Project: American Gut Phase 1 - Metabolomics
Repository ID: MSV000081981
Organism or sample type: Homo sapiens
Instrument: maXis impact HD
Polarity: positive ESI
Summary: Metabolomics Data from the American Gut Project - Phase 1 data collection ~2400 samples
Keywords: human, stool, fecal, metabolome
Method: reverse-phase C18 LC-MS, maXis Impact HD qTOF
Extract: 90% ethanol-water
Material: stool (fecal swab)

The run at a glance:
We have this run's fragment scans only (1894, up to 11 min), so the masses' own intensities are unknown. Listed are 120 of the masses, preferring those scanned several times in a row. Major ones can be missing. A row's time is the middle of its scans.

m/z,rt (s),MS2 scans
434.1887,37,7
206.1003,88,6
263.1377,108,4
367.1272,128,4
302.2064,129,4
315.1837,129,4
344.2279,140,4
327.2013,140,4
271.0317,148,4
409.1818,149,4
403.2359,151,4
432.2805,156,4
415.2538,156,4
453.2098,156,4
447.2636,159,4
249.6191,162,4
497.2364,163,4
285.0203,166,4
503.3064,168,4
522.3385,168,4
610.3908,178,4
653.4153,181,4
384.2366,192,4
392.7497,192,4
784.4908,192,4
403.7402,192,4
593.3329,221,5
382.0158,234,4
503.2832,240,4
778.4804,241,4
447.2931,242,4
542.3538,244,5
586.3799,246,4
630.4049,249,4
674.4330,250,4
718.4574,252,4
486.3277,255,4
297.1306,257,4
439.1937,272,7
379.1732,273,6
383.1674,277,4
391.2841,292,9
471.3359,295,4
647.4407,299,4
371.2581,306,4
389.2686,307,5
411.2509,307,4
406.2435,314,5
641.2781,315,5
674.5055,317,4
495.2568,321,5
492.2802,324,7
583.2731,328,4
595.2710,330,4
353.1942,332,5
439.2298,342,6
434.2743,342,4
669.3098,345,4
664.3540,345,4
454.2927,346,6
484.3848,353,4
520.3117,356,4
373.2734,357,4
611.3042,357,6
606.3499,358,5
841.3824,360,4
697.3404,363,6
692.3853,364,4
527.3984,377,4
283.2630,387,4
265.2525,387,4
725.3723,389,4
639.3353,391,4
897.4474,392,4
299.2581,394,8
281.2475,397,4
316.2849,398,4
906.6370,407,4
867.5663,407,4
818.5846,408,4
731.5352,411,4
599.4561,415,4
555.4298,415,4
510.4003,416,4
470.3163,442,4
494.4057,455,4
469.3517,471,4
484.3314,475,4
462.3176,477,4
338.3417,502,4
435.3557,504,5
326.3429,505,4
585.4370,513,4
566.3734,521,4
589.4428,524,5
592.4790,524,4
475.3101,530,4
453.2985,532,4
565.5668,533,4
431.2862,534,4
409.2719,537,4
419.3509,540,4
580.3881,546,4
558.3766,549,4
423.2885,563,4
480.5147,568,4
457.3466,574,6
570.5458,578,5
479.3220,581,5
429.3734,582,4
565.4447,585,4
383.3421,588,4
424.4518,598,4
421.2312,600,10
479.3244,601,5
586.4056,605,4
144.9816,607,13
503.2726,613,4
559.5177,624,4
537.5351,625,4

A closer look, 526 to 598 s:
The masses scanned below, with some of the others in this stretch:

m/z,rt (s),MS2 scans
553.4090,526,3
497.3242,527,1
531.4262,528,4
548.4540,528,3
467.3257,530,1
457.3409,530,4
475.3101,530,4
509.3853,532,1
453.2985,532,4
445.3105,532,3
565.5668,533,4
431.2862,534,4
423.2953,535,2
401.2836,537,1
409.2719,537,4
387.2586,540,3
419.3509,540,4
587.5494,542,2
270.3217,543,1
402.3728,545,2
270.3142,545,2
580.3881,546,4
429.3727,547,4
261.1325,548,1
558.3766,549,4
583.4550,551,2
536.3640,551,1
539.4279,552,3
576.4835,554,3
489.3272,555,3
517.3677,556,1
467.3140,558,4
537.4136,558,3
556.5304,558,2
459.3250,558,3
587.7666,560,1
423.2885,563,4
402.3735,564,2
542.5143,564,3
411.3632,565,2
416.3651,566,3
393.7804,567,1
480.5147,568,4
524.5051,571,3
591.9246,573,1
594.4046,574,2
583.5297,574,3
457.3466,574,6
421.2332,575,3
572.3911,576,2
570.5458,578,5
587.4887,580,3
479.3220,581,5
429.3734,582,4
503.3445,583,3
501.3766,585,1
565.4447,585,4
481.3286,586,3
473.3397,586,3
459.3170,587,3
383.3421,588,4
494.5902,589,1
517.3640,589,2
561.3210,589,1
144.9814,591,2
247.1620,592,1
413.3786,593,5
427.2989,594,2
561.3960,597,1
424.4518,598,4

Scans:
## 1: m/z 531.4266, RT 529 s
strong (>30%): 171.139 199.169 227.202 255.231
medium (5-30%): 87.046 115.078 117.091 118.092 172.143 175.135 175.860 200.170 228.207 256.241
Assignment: Ion formula C30H59O7+; adduct and structure open. This scan alone may not settle the call.

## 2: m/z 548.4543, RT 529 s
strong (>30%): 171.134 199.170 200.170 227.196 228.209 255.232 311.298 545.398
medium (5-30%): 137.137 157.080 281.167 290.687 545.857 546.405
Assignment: Best ion formula, uncertain: C30H62NO7+. This scan alone may not settle the call. Some main peaks are unassigned, so the spectrum may be mixed.

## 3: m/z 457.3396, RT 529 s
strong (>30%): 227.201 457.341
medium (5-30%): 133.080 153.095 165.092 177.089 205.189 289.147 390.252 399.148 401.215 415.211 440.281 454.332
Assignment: Best ion formula, uncertain: C28H45N2O3+. This scan alone may not settle the call.

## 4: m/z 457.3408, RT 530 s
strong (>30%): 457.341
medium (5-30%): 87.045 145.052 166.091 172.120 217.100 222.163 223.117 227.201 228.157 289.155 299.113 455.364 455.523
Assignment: Best ion formula, uncertain: C28H45N2O3+. This scan alone may not settle the call.

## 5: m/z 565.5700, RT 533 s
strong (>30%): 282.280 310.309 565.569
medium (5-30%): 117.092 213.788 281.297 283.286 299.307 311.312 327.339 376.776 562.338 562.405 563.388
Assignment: Best ion formula, uncertain: C36H73N2O2+. This scan alone may not settle the call.

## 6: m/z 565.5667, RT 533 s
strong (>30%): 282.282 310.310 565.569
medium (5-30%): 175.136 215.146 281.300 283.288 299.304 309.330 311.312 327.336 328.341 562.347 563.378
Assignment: Ion formula C36H73N2O2+; adduct and structure open. This scan alone may not settle the call.

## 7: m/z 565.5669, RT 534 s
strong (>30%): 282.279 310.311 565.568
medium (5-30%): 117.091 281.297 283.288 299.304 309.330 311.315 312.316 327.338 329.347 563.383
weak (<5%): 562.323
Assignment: [M+H]+ of C36H72N2O2; probably N-[2-(hexadecanoylamino)ethyl]octadecanamide, CCCCCCCCCCCCCCCCCC(=O)NCCNC(=O)CCCCCCCCCCCCCCC or a near isomer. Likely class: Fatty Acyls.
Assigned peaks:
  117.091 C6H13O2+
  282.279 C18H36NO+
  299.304 C18H39N2O+
  310.311 C20H40NO+
  327.338 C20H43N2O+
  565.568 precursor

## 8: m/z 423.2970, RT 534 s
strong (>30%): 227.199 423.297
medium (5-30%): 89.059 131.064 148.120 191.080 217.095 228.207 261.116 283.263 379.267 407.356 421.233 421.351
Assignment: Low-mass fragments fit 89.059 C4H9O2+. Often a marker: 89.059 (polyethylene glycol unit); isomers are possible.

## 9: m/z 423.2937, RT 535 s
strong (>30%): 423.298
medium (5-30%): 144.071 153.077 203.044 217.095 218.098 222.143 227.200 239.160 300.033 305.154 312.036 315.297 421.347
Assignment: Not annotated.

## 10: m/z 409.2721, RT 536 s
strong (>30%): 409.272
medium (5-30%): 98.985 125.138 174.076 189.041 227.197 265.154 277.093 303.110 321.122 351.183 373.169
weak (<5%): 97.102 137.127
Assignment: Low-mass fragments fit 97.102 C7H13+.

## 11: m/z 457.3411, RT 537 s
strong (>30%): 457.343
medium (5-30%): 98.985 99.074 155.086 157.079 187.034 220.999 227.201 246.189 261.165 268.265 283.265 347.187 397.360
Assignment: Best ion formula, uncertain: C28H45N2O3+. This scan alone may not settle the call.

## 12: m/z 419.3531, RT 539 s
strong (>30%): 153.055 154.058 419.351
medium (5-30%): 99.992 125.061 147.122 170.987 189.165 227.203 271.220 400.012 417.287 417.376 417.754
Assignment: Best ion formula, uncertain: C27H47O3+.
Assigned peaks:
  153.055 C8H9O3+
  419.351 precursor

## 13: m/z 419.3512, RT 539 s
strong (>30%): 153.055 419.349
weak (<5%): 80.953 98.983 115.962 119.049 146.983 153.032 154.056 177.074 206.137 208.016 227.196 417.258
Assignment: Best ion formula, uncertain: C27H47O3+.
Possible structures for C27H46O3 [M+H]+ (probability):
  methyl 4-nonadecoxybenzoate, CCCCCCCCCCCCCCCCCCCOc1ccc(C(=O)OC)cc1, p=10%
  none of these, p=90%
Assigned peaks:
  119.049 C8H7O+
  153.055 C8H9O3+
  419.349 precursor

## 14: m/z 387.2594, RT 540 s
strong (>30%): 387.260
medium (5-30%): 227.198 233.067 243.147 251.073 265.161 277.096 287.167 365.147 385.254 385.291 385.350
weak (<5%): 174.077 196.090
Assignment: No annotation.

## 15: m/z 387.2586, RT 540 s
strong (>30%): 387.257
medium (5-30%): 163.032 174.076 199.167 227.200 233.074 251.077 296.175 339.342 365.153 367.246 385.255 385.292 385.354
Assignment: Unknown.

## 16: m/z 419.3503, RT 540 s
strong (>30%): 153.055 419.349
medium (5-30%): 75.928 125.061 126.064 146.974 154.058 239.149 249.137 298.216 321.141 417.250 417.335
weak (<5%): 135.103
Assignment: C27H47O3+; most likely C27H46O3 as [M+H]+. No structure assigned. This scan alone may not settle the call.
Assigned peaks:
  153.055 C8H9O3+
  419.349 precursor

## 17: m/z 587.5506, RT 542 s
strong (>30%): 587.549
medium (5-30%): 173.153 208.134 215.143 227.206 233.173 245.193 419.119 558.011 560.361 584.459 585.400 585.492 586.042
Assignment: Best ion formula, uncertain: C36H72N2NaO2+. This ion alone may not settle the call.

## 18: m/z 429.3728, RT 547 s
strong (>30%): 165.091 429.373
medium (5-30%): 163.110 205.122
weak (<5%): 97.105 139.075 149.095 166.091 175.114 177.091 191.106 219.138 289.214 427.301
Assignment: Ion formula C29H49O2+; adduct and structure open.
Possible structures (probability):
  Cc1c(C)c2c(c(C)c1O)C=CC(C)(CCCC(C)CCCC(C)CCCC(C)C)O2 as [M+H]+, p=12%
  Tocopherylquinone, CC1=C(C)C(=O)C(CCC(C)(O)CCCC(C)CCCC(C)CCCC(C)C)=C(C)C1=O as [M+H-H2O]+, p=9%
  Cc1c(C)c2c(c(C)c1O)CCC(C)(CCCC(C)CCCC(C)CCCC(C)(C)O)O2 as [M+H-H2O]+, p=4%
  13-hydroxy-alpha-tocopherol, Cc1c(C)c2c(c(C)c1O)CCC(C)(CCCC(C)CCCC(C)CCCC(C)CO)O2 as [M+H-H2O]+, p=3%
  none of these, p=72%
Assigned peaks:
  139.075 C8H11O2+
  165.091 C10H13O2+
  177.091 C11H13O2+
  191.106 C12H15O2+
  205.122 C13H17O2+
  219.138 C14H19O2+
  289.214 C19H29O2+
  429.373 precursor

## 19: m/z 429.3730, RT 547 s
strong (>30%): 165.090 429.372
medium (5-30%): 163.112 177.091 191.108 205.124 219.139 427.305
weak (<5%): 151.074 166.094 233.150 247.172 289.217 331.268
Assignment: Ion formula C29H49O2+; adduct and structure open.
Assigned peaks:
  151.074 C9H11O2+
  163.112 C11H15O+
  165.090 C10H13O2+
  177.091 C11H13O2+
  289.217 C19H29O2+
  429.372 precursor

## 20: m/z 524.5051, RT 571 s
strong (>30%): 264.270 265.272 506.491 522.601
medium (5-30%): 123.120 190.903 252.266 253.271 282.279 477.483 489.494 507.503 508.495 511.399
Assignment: The fragments point to ceramide: Cer 18:1;O2/15:0, C33H65NO3, [M+H]+.
Assigned peaks:
  264.270 C18H34N+
  282.279 C18H36NO+
  506.491 C33H64NO2+ loss of H2O

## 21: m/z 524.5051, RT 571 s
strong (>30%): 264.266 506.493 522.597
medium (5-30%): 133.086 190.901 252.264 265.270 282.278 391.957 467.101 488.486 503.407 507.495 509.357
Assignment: ceramide; Cer 18:1;O2/15:0; C33H65NO3; [M+H]+.
Assigned peaks:
  264.266 C18H34N+
  282.278 C18H36NO+
  506.493 C33H64NO2+ loss of H2O

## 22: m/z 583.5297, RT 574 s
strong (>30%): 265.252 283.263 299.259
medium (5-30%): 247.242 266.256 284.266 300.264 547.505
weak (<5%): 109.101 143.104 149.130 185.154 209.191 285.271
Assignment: Ion formula C36H71O5+; adduct and structure open.
Assigned peaks:
  247.242 C18H31+
  265.252 C18H33O+
  283.263 C18H35O2+
  299.259 C18H35O3+
  547.505 C36H67O3+ loss of 2 H2O

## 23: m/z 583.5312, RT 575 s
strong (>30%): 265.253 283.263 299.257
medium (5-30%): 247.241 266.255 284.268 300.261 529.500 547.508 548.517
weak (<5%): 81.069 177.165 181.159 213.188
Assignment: C36H71O5+; most likely C36H70O5 as [M+H]+. No structure assigned.
Possible structures for C36H70O5 [M+H]+ (probability):
  12-(12-hydroxyoctadecanoyloxy)octadecanoic acid, CCCCCCC(O)CCCCCCCCCCC(=O)OC(CCCCCC)CCCCCCCCCCC(=O)O, p=13%
  12-(7-hydroxyoctadecanoyloxy)octadecanoic acid, CCCCCCCCCCCC(O)CCCCCC(=O)OC(CCCCCC)CCCCCCCCCCC(=O)O, p=6%
  none of these, p=81%
Assigned peaks:
  81.069 C6H9+
  247.241 C18H31+
  265.253 C18H33O+
  283.263 C18H35O2+
  299.257 C18H35O3+
  529.500 C36H65O2+ loss of 3 H2O
  547.508 C36H67O3+ loss of 2 H2O

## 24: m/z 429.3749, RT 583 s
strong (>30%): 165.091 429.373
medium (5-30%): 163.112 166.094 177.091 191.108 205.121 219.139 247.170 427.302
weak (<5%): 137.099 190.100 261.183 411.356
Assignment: Ion formula C29H49O2+; adduct and structure open.
Assigned peaks:
  163.112 C11H15O+
  165.091 C10H13O2+
  177.091 C11H13O2+
  205.121 C13H17O2+
  219.139 C14H19O2+
  247.170 C16H23O2+
  261.183 C17H25O2+
  429.373 precursor

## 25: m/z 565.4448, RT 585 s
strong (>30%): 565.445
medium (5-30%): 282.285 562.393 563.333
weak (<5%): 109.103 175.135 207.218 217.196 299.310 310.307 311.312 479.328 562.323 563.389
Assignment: Best ion formula, uncertain: C32H62NaO6+. This ion alone may not settle the call.

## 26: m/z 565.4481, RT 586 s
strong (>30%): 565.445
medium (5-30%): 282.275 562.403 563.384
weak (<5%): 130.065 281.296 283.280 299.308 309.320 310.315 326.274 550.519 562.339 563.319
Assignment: Low-mass fragments fit 130.065 C9H8N+. Often a marker: 130.065 (indole methylene); isomers are possible.

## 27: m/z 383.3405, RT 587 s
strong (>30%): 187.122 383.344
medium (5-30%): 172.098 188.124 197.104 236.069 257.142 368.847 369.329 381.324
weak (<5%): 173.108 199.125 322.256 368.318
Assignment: Best ion formula, uncertain: C26H43N2+. This scan alone may not settle the call.

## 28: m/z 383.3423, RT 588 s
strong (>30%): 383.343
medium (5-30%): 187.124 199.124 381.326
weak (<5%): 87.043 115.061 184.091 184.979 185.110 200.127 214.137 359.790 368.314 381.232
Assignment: Best ion formula, uncertain: C26H43N2+. This scan alone may not settle the call.

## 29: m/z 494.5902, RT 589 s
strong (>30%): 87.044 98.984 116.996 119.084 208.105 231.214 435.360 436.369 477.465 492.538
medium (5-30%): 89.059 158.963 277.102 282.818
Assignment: Low-mass fragments fit 89.059 C4H9O2+, 87.044 C4H7O2+. Often a marker: 89.059 (polyethylene glycol unit); isomers are possible.

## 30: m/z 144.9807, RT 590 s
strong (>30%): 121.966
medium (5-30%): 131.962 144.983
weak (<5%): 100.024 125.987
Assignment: Reads as inorganic or metal-containing ion.

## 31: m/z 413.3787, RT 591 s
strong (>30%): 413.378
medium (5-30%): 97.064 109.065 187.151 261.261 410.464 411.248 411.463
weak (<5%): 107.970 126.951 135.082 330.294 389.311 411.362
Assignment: Best ion formula, uncertain: C29H49O+.

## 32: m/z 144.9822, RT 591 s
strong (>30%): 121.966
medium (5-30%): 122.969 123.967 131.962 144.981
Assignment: Reads as inorganic or metal-containing ion.

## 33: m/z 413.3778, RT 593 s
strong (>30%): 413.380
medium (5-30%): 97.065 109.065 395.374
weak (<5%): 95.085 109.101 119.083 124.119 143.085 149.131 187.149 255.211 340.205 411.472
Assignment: Low-mass fragments fit 143.085 C11H11+, 109.101 C8H13+, 95.085 C7H11+.

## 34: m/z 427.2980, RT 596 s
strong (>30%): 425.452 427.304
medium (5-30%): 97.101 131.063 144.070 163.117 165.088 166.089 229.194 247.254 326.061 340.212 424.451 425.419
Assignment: Low-mass fragments fit 97.101 C7H13+.

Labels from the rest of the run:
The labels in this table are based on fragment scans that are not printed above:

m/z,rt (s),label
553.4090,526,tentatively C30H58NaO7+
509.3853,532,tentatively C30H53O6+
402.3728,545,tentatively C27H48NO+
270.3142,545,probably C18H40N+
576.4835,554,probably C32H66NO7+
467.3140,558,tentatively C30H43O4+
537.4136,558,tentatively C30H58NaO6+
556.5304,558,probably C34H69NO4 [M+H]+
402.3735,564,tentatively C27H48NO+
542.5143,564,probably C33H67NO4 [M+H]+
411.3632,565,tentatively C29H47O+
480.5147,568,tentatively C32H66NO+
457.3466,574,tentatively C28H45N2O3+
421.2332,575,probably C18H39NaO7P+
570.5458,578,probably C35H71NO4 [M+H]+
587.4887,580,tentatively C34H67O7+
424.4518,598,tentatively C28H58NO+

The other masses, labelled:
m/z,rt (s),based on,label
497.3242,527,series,"likely an ethoxylated polymer, one of a series 44.026 Da apart in neutral mass"
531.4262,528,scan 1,probably C30H59O7+
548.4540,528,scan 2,tentatively C30H62NO7+ (the spectrum may be mixed)
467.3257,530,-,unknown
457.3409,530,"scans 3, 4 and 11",tentatively C28H45N2O3+
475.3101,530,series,"likely an ethoxylated polymer, one of a series 44.026 Da apart in neutral mass"
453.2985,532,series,"likely an ethoxylated polymer, one of a series 44.026 Da apart in neutral mass"
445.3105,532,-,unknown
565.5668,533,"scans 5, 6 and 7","likely N-[2-(hexadecanoylamino)ethyl]octadecanamide or an isomer, C36H72N2O2 [M+H]+, usually a lab contaminant"
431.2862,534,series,"likely an ethoxylated polymer, one of a series 44.026 Da apart in neutral mass"
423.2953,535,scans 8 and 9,unknown
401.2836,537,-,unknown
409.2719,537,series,"likely an ethoxylated polymer, one of a series 44.026 Da apart in neutral mass"
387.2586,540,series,"likely an ethoxylated polymer, one of a series 44.026 Da apart in neutral mass"
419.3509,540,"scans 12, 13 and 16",probably C27H46O3 [M+H]+
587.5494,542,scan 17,tentatively C36H72N2NaO2+
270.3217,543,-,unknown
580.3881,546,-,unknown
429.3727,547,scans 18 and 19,C29H49O2+
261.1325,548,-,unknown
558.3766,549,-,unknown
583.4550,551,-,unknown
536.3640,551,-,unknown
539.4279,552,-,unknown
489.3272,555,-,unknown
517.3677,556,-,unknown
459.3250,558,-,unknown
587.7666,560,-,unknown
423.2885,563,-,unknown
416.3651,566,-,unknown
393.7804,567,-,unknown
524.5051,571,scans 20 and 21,"Cer 18:1;O2/15:0, C33H65NO3 [M+H]+"
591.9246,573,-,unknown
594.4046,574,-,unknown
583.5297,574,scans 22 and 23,probably C36H70O5 [M+H]+
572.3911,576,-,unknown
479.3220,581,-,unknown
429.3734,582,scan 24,C29H49O2+
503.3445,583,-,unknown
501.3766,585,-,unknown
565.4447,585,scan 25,tentatively C32H62NaO6+
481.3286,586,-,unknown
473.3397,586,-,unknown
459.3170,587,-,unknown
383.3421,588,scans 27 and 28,tentatively C26H43N2+
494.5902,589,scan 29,unknown
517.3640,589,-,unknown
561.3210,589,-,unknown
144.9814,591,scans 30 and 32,probably an inorganic or metal-containing ion
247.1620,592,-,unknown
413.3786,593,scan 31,tentatively C29H49O+
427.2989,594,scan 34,unknown
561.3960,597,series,"likely an ethoxylated polymer, one of a series 44.026 Da apart in neutral mass"